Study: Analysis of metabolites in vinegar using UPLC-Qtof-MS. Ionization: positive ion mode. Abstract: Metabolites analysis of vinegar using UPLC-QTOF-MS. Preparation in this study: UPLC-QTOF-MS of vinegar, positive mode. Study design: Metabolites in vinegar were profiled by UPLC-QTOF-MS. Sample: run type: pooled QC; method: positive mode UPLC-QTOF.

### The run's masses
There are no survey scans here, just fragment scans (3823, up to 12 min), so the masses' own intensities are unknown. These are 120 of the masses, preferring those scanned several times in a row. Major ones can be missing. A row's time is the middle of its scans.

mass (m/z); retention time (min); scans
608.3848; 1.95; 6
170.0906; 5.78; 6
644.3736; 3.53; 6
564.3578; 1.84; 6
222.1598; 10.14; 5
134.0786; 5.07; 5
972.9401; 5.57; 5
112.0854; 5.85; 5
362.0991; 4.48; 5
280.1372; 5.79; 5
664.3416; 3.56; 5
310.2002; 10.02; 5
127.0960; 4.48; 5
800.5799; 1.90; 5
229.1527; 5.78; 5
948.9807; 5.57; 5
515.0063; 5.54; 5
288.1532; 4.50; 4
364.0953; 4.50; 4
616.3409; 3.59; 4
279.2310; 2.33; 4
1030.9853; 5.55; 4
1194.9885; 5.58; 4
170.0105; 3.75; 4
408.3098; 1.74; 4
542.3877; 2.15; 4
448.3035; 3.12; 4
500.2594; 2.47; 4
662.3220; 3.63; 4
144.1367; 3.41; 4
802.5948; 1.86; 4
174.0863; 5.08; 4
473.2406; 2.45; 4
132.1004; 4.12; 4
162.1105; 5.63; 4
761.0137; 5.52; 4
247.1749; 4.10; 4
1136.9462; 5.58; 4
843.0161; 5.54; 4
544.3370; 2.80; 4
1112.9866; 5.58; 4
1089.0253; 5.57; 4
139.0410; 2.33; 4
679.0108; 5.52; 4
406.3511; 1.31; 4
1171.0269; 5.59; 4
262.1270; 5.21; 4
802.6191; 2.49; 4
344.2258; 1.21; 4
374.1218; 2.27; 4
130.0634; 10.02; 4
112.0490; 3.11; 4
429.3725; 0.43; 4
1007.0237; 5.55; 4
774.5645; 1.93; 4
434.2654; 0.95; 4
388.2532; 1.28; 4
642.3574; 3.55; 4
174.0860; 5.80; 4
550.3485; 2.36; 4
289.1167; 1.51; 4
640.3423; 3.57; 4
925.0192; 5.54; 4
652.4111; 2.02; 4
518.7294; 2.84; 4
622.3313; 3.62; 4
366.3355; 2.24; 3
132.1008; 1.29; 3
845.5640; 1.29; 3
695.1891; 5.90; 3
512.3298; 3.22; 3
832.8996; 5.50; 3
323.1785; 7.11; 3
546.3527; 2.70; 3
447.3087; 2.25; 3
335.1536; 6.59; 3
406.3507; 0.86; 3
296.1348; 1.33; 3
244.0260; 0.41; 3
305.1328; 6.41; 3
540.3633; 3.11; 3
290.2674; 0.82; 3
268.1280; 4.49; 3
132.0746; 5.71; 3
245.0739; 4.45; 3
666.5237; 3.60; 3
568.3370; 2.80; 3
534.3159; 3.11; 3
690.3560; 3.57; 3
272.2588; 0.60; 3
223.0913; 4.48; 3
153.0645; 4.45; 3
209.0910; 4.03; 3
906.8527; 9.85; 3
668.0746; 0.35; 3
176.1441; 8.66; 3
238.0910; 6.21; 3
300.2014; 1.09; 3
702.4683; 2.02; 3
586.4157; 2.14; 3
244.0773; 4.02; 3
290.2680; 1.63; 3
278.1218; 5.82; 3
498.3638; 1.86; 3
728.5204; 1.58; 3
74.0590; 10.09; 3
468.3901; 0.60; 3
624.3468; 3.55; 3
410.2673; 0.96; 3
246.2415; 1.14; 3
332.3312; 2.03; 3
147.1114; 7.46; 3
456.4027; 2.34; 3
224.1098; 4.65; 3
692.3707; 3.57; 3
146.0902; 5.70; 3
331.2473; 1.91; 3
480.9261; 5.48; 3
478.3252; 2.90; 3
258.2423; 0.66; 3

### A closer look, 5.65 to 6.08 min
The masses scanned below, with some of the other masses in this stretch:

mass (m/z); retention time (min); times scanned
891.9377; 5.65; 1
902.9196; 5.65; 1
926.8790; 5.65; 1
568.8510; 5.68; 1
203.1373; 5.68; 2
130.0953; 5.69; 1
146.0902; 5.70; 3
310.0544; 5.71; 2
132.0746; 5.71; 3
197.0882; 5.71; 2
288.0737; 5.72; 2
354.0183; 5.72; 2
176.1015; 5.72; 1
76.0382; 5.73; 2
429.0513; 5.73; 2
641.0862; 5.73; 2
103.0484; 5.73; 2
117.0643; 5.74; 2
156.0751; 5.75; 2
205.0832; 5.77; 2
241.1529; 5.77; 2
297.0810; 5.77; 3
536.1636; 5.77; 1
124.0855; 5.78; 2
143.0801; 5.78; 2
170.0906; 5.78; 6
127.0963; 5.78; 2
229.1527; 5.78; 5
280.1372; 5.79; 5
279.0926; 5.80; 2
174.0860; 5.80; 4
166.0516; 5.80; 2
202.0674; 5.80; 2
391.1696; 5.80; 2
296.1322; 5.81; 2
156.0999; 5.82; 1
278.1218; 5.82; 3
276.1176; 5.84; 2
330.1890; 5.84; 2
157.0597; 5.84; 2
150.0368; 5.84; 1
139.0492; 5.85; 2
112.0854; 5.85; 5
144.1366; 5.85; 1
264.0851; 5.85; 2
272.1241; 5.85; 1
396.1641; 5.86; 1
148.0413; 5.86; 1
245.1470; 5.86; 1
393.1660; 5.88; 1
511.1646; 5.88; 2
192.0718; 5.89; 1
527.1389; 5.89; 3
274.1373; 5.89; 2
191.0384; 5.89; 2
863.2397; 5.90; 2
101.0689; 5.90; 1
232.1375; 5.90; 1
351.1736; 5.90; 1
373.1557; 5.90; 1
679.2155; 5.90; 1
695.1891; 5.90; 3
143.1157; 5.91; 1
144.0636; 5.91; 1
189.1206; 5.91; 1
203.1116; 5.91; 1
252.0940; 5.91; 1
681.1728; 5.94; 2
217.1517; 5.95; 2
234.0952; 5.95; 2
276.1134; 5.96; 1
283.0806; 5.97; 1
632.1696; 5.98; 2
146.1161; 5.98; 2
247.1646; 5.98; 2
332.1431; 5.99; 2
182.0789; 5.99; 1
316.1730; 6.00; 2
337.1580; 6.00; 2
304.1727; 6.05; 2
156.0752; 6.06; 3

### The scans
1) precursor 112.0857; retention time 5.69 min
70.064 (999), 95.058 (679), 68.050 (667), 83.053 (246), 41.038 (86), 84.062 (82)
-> Tentatively Histamine, NCCc1c[nH]cn1 (C5H9N3, [M+H]+). Confidence 0.51.
Peak assignments:
  m/z 70.064 C4H8N+ (loss of CH2N2)
  m/z 68.050 C4H6N+ (loss of CH4N2)
  m/z 41.038 C3H5+ (loss of C2H5N3)
Structure candidates for C5H9N3 [M+H]+, most likely first:
  Histamine, NCCc1c[nH]cn1: 0.51
  2,5-dihydropyrrole-1-carboximidamide, N=C(N)N1CC=CC1: 0.10
  5-imino-3,4-dihydro-2H-pyridin-6-amine, N=C1CCCN=C1N: 0.03
  none of these: 0.36

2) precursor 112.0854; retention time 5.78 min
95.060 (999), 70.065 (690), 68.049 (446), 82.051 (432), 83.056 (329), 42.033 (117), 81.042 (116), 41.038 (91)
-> Formula C5H9N3, ion [M+H]+. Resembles Histamine (c1ncc(CCN)[nH]1) but not peak for peak; possibly an isomer. Compound class: Organic nitrogen compounds / Organonitrogen compounds.
Peak assignments:
  m/z 95.060 C5H7N2+ (loss of NH3)
  m/z 68.049 C4H6N+ (loss of CH4N2)
  m/z 42.033 C2H4N+ (loss of C3H6N2)
  m/z 41.038 C3H5+ (loss of C2H5N3)

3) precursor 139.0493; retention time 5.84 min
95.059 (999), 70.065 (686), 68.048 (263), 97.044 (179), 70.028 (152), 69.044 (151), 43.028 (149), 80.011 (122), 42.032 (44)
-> Ion formula probably C6H7N2O2+. Confidence 0.68.
Peak assignments:
  m/z 95.059 C5H7N2+ (loss of CO2)
  m/z 80.011 C4H2NO+ (loss of C2H5NO)
  m/z 70.028 C3H4NO+ (loss of C3H3NO)
  m/z 69.044 C3H5N2+ (loss of C3H2O2)
  m/z 68.048 C4H6N+ (loss of C2HNO2)
  m/z 42.032 C2H4N+ (loss of C4H3NO2)

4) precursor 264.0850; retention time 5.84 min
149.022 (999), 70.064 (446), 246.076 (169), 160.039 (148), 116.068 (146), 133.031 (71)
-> Likely formula C13H13NO5 ([M+H]+, ion C13H14NO5+). Confidence 0.95. Likely class: Carboxylic acids and derivatives.
Peak assignments:
  m/z 246.076 C13H12NO4+ (loss of H2O)
  m/z 160.039 C9H6NO2+ (loss of C4H8O3)
  m/z 149.022 C8H5O3+ (loss of C5H9NO2)
  m/z 116.068 C5H10NO2+ (loss of C8H4O3)
  m/z 70.064 C4H8N+ (loss of C9H6O5)
Structure candidates for C13H13NO5 [M+H]+, most likely first:
  O=C(O)c1ccccc1C(=O)N1CCCC1C(=O)O (in silico): 0.22
  none of these: 0.78

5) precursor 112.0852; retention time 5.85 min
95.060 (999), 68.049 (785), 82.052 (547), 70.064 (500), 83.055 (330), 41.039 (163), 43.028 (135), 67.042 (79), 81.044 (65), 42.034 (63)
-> [M+H]+ of C5H9N3. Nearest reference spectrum Histamine, NCCc1cnc[nH]1; the fit is partial, so an isomer is as likely. (Organic nitrogen compounds > Organonitrogen compounds).
Peak assignments:
  m/z 95.060 C5H7N2+ (loss of NH3)
  m/z 81.044 C4H5N2+ (loss of CH5N)
  m/z 68.049 C4H6N+ (loss of CH4N2)
  m/z 42.034 C2H4N+ (loss of C3H6N2)
  m/z 41.039 C3H5+ (loss of C2H5N3)

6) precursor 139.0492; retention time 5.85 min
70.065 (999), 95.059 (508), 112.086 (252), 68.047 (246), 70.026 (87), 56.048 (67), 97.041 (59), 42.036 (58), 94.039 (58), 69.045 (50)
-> Ion formula probably C6H7N2O2+. Much of the strong signal is not assigned to this ion.

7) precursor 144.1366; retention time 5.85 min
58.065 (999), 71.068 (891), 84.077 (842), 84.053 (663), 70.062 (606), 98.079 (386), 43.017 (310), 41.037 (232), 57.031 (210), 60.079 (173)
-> Likely formula C8H17NO ([M+H]+, ion C8H18NO+). Much of the strong signal is not assigned to this ion.

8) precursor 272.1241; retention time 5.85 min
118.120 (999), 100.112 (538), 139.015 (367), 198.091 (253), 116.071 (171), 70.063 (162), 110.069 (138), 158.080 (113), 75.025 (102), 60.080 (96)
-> C11H23KNO4+ fits the precursor's mass; [M+K]+ of C11H23NO4. Structure not assigned.
Peak assignments:
  m/z 158.080 C7H12NO3+
  m/z 118.120 C6H16NO+ (loss of C5H7KO3)
  m/z 116.071 C5H10NO2+ (loss of C6H13KO2)
  m/z 100.112 C6H14N+ (loss of C5H9KO4)
  m/z 60.080 C3H10N+

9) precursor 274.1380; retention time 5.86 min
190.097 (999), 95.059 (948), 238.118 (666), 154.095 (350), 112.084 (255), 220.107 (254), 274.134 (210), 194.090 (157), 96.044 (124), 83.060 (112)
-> Likely formula C11H19N3O5 ([M+H]+, ion C11H20N3O5+). Confidence 0.97.
Peak assignments:
  m/z 238.118 C11H16N3O3+ (loss of 2 H2O)
  m/z 220.107 C11H14N3O2+ (loss of 3 H2O)
  m/z 194.090 C9H12N3O2+
  m/z 190.097 C10H12N3O+
  m/z 154.095 C7H12N3O+ (loss of C4H8O4)
  m/z 96.044 C5H6NO+ (loss of C6H14N2O4)
  m/z 95.059 C5H7N2+ (loss of C6H13NO5)
  m/z 83.060 C4H7N2+ (loss of C7H13NO5)
Structure candidates for C11H19N3O5 [M+H]+, most likely first:
  O=CC(NCCc1c[nH]cn1)C(O)C(O)C(O)CO (in silico): 0.08
  O=C(CNCCc1cnc[nH]1)C(O)C(O)C(O)CO (in silico): 0.05
  none of these: 0.87

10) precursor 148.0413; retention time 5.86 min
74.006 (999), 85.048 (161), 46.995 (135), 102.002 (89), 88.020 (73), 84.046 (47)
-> The ion is C5H10NO2S+. Confidence 0.99. Likely class: Carboxylic acids and derivatives.
Peak assignments:
  m/z 102.002 C3H4NOS+ (loss of C2H6O)
  m/z 88.020 C3H6NS+ (loss of C2H4O2)
  m/z 84.046 C4H6NO+ (loss of CH4OS)
  m/z 74.006 C2H4NS+ (loss of C3H6O2)
  m/z 46.995 CH3S+ (loss of C4H7NO2)

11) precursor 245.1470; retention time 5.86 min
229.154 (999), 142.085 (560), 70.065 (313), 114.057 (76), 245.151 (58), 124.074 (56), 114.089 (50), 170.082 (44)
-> Fragments with one fitting formula: 70.065 C4H8N+. Candidate ion formulas, none certain: C11H21N2O4+, score 0.47. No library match.

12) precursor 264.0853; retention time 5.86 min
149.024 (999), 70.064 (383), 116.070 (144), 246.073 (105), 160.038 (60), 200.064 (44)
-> Likely formula C13H13NO5 ([M+H]+, ion C13H14NO5+). Confidence 0.99. Likely class: Carboxylic acids and derivatives.
Peak assignments:
  m/z 246.073 C13H12NO4+ (loss of H2O)
  m/z 160.038 C9H6NO2+ (loss of C4H8O3)
  m/z 149.024 C8H5O3+ (loss of C5H9NO2)
  m/z 116.070 C5H10NO2+ (loss of C8H4O3)
  m/z 70.064 C4H8N+ (loss of C9H6O5)
Structure candidates for C13H13NO5 [M+H]+, most likely first:
  O=C(O)c1ccccc1C(=O)N1CCCC1C(=O)O (in silico): 0.22
  none of these: 0.78

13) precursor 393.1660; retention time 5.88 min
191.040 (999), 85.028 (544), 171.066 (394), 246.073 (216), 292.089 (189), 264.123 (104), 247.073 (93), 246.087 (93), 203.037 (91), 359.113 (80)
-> Mass differences fit C5H7NO3 to 264.123. Candidate ion formulas, none certain: C16H29N2O7S+, score 0.08. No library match.

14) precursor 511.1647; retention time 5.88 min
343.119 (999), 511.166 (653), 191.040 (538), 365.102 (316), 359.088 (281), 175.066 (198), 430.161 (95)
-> Candidate ion formulas, none certain: C24H28N2NaO9+, score 0.12. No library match.

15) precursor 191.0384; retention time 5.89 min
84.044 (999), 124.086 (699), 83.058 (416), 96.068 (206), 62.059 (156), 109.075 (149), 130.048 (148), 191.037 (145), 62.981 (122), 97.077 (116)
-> No confident formula. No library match.

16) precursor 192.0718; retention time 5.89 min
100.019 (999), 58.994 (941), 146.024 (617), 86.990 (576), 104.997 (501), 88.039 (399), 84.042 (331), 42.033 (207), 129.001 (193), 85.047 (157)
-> Likely 1-Methyl-L-histidine, Cn1cnc(CC(N)C(=O)O)c1 (C7H11N3O2, [M+Na]+). Confidence 0.82. Likely class: Carboxylic acids and derivatives. This ion alone may not settle the call.
Peak assignments:
  m/z 88.039 C3H6NO2+ (loss of C4H5N2Na)
  m/z 84.042 C2H7NNaO+ (loss of C5H4N2O)
  m/z 42.033 C2H4N+ (loss of C5H7N2NaO2)

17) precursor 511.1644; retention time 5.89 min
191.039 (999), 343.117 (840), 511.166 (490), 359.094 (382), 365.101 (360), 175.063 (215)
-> Candidate ion formulas, none certain: C24H28N2NaO9+, score 0.12. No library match.

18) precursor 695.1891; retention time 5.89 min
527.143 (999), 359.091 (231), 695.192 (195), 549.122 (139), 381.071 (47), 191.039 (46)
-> Candidate ion formulas, none certain: C30H35N2O17+, score 0.20. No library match.

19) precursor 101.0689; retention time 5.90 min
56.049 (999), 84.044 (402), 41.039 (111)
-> The ion is C4H9N2O+. Confidence 1.00.
Peak assignments:
  m/z 84.044 C4H6NO+ (loss of NH3)
  m/z 56.049 C3H6N+ (loss of CH3NO)
  m/z 41.039 C3H5+ (loss of CH4N2O)

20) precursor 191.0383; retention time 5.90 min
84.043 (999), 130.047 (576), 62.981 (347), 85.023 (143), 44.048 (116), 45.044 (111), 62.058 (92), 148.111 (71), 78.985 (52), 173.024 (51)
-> No confident formula. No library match.

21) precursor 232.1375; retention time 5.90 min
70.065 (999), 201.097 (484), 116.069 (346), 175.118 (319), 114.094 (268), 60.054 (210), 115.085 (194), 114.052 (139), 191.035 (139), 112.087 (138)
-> Mass differences fit CH5N to 201.097. Fragments with one fitting formula: 116.069 C5H10NO2+, 115.085 C5H11N2O+, 70.065 C4H8N+. No confident formula. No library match.

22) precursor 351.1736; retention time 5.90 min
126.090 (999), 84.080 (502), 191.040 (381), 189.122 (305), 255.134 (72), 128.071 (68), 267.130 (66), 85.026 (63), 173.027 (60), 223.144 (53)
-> Mass differences fit C6H10O5 to 189.122. Fragments with one fitting formula: 84.080 C5H10N+. No confident formula. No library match.

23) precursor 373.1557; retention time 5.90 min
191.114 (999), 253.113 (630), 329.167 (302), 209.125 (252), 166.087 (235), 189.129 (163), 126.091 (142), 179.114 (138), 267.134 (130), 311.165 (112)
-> Mass differences fit CO2 to 329.167. Candidate ion formulas, none certain: C20H22FN2O4+, score 0.11. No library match.

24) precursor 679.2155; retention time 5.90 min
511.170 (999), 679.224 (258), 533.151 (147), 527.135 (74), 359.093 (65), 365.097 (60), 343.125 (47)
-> Candidate ion formulas, none certain: C27H39N2O18+, score 0.29. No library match.

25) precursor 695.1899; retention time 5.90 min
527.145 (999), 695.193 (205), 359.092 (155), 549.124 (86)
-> Candidate ion formulas, none certain: C35H35O15+, score 0.30; C30H35N2O17+, score 0.15. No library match.

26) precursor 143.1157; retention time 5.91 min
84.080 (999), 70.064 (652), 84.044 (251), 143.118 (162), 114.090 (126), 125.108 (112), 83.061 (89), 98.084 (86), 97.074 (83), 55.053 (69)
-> Likely formula C7H14N2O ([M+H]+, ion C7H15N2O+). Confidence 0.91.
Peak assignments:
  m/z 143.118 precursor
  m/z 125.108 C7H13N2+ (loss of H2O)
  m/z 114.090 C6H12NO+ (loss of CH3N)
  m/z 97.074 C5H9N2+ (loss of C2H6O)
  m/z 84.080 C5H10N+ (loss of C2H5NO)
  m/z 84.044 C4H6NO+ (loss of C3H9N)
  m/z 83.061 C4H7N2+ (loss of C3H8O)
  m/z 70.064 C4H8N+ (loss of C3H7NO)
  m/z 55.053 C4H7+ (loss of C3H8N2O)

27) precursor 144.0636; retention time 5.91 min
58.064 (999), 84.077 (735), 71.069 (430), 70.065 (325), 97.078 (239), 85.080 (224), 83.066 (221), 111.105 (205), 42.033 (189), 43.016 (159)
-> Ion formula probably C6H10NO3+. May be an in-source fragment.

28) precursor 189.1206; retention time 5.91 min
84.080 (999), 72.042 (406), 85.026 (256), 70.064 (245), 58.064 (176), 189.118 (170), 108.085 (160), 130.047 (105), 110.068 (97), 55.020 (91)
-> Mass differences fit C3H9N to 130.047. Fragments with one fitting formula: 70.064 C4H8N+, 58.064 C3H8N+. No confident formula. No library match.

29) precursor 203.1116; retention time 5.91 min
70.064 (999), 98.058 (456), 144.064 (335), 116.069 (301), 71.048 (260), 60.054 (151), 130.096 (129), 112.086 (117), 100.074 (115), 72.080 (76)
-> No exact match. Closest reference: Arg-C5:0, CCCCC(=O)NC(CCCNC(=N)N)C(=O)O ([M+H]+ 259.1765), shifted by -56.0626 (-C4H8). So [M+H]+ of C7H14N4O3. The scaffold is a hypothesis.
Peak assignments:
  m/z 144.064 C6H10NO3+ (loss of CH5N3)
  m/z 130.096 C5H12N3O+ (loss of C2H3NO2)
  m/z 116.069 C5H10NO2+ (loss of C2H5N3O)
  m/z 112.086 C5H10N3+ (loss of C2H5NO3)
  m/z 100.074 C5H10NO+ (loss of C2H5N3O2)
  m/z 72.080 C4H10N+ (loss of C3H5N3O3)
  m/z 71.048 C4H7O+ (loss of C3H8N4O2)
  m/z 70.064 C4H8N+ (loss of C3H7N3O3)

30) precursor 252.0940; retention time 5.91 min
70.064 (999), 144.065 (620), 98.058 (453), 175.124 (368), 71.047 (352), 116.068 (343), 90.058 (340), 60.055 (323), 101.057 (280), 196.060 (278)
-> Fragments with one fitting formula: 70.064 C4H8N+. No confident formula. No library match.

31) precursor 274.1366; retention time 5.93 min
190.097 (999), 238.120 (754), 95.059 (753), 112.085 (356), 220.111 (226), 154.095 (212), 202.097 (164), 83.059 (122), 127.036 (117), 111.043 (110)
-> Likely formula C11H19N3O5 ([M+H]+, ion C11H20N3O5+). Confidence 0.97.
Peak assignments:
  m/z 202.097 C11H12N3O+
  m/z 190.097 C10H12N3O+
  m/z 154.095 C7H12N3O+ (loss of C4H8O4)
  m/z 112.085 C5H10N3+ (loss of C6H10O5)
  m/z 111.043 C6H7O2+ (loss of C5H13N3O3)
  m/z 95.059 C5H7N2+ (loss of C6H13NO5)
  m/z 83.059 C4H7N2+ (loss of C7H13NO5)
Structure candidates for C11H19N3O5 [M+H]+, most likely first:
  O=CC(NCCc1c[nH]cn1)C(O)C(O)C(O)CO (in silico): 0.08
  O=C(CNCCc1cnc[nH]1)C(O)C(O)C(O)CO (in silico): 0.05
  none of these: 0.87

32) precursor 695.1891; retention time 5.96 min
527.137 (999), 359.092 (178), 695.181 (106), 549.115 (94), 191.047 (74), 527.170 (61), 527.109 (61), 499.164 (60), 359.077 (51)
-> Candidate ion formulas, none certain: C30H35N2O17+, score 0.18. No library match.

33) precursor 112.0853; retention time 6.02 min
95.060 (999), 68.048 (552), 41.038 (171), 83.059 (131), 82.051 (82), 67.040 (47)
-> [M+H]+ of Histamine (C5H9N3); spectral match. NCCc1cnc[nH]1. (Organic nitrogen compounds > Organonitrogen compounds).
Peak assignments:
  m/z 95.060 C5H7N2+ (loss of NH3)
  m/z 83.059 C4H7N2+ (loss of CH3N)
  m/z 68.048 C4H6N+ (loss of CH4N2)
  m/z 41.038 C3H5+ (loss of C2H5N3)

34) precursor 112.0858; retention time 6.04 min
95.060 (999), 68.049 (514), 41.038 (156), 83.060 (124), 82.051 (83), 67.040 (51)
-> C5H9N3, seen as [M+H]+. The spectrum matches Histamine, NCCc1cnc[nH]1 (MSI level 2). Compound class: Organic nitrogen compounds / Organonitrogen compounds.
Peak assignments:
  m/z 95.060 C5H7N2+ (loss of NH3)
  m/z 83.060 C4H7N2+ (loss of CH3N)
  m/z 68.049 C4H6N+ (loss of CH4N2)
  m/z 41.038 C3H5+ (loss of C2H5N3)

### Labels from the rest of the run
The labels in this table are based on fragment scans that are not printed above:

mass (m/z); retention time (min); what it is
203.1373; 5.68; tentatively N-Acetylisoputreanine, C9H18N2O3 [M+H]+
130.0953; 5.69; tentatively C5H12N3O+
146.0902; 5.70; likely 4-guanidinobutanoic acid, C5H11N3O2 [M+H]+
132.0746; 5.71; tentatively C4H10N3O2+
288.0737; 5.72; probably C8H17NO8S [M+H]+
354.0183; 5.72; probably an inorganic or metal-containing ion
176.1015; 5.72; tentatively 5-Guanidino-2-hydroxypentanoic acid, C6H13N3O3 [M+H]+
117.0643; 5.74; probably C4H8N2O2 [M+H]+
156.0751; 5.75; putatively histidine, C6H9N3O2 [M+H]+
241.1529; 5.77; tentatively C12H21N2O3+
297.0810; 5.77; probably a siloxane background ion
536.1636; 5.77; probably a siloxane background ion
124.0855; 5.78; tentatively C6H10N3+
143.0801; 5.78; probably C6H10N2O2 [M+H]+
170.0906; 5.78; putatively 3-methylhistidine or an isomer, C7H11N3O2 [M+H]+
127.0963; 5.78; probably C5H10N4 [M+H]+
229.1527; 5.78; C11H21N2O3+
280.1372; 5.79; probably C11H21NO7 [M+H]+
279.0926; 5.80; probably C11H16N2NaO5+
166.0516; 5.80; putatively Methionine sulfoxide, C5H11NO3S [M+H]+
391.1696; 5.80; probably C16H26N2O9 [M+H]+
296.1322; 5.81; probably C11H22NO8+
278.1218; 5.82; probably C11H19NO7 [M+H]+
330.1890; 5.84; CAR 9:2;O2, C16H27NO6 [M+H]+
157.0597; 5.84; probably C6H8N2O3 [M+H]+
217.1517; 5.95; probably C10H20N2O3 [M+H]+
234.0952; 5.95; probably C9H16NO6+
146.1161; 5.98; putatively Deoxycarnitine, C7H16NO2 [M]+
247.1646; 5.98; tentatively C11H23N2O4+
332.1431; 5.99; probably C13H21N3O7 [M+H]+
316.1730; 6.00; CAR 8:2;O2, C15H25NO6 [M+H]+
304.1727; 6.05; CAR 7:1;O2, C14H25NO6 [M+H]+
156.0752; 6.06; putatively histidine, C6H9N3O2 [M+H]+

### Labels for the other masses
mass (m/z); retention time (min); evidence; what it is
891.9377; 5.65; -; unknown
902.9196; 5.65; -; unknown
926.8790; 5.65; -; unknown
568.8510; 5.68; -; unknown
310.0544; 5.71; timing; probably [M+Na]+ of the molecule that gives 288.0737 (C8H17NO8S)
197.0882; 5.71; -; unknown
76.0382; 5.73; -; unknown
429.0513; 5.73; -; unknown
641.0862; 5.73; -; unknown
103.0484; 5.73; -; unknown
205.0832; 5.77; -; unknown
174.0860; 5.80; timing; probably [M+NH4]+ of the molecule that gives 157.0597 (C6H8N2O3)
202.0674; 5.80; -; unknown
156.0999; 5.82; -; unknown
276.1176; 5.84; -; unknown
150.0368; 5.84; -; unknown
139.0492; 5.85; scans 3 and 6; tentatively C6H7N2O2+
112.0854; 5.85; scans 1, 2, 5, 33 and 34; putatively Histamine, C5H9N3 [M+H]+
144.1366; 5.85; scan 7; probably C8H17NO [M+H]+ (the spectrum may be mixed)
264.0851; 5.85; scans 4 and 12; probably C13H13NO5 [M+H]+
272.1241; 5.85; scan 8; probably C11H23NO4 [M+K]+
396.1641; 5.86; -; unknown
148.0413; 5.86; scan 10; C5H10NO2S+
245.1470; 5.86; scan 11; unknown
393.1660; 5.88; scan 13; unknown
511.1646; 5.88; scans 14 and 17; unknown
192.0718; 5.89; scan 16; likely 1-Methyl-L-histidine, C7H11N3O2 [M+Na]+
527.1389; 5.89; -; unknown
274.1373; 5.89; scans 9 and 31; probably C11H19N3O5 [M+H]+
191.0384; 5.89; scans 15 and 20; unknown
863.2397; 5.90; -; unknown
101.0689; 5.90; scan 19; C4H9N2O+
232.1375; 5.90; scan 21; unknown
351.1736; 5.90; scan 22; unknown
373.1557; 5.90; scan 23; unknown
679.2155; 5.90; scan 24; unknown
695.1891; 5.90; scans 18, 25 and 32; unknown
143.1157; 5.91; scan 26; probably C7H14N2O [M+H]+
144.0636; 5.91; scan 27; tentatively C6H10NO3+
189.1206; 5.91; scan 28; unknown
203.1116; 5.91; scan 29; probably C7H14N4O3 [M+H]+
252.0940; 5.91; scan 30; unknown
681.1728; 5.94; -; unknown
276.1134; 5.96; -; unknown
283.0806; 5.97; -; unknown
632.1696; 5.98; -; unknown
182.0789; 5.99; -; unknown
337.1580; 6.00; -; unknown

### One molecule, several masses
- At 5.72 min, 2 masses probably come from one molecule, C8H17NO8S: 288.0737 [M+H]+ and 310.0544 [M+Na]+.
- At 5.84 min, 2 masses probably come from one molecule, C6H8N2O3: 157.0597 [M+H]+ and 174.0860 [M+NH4]+.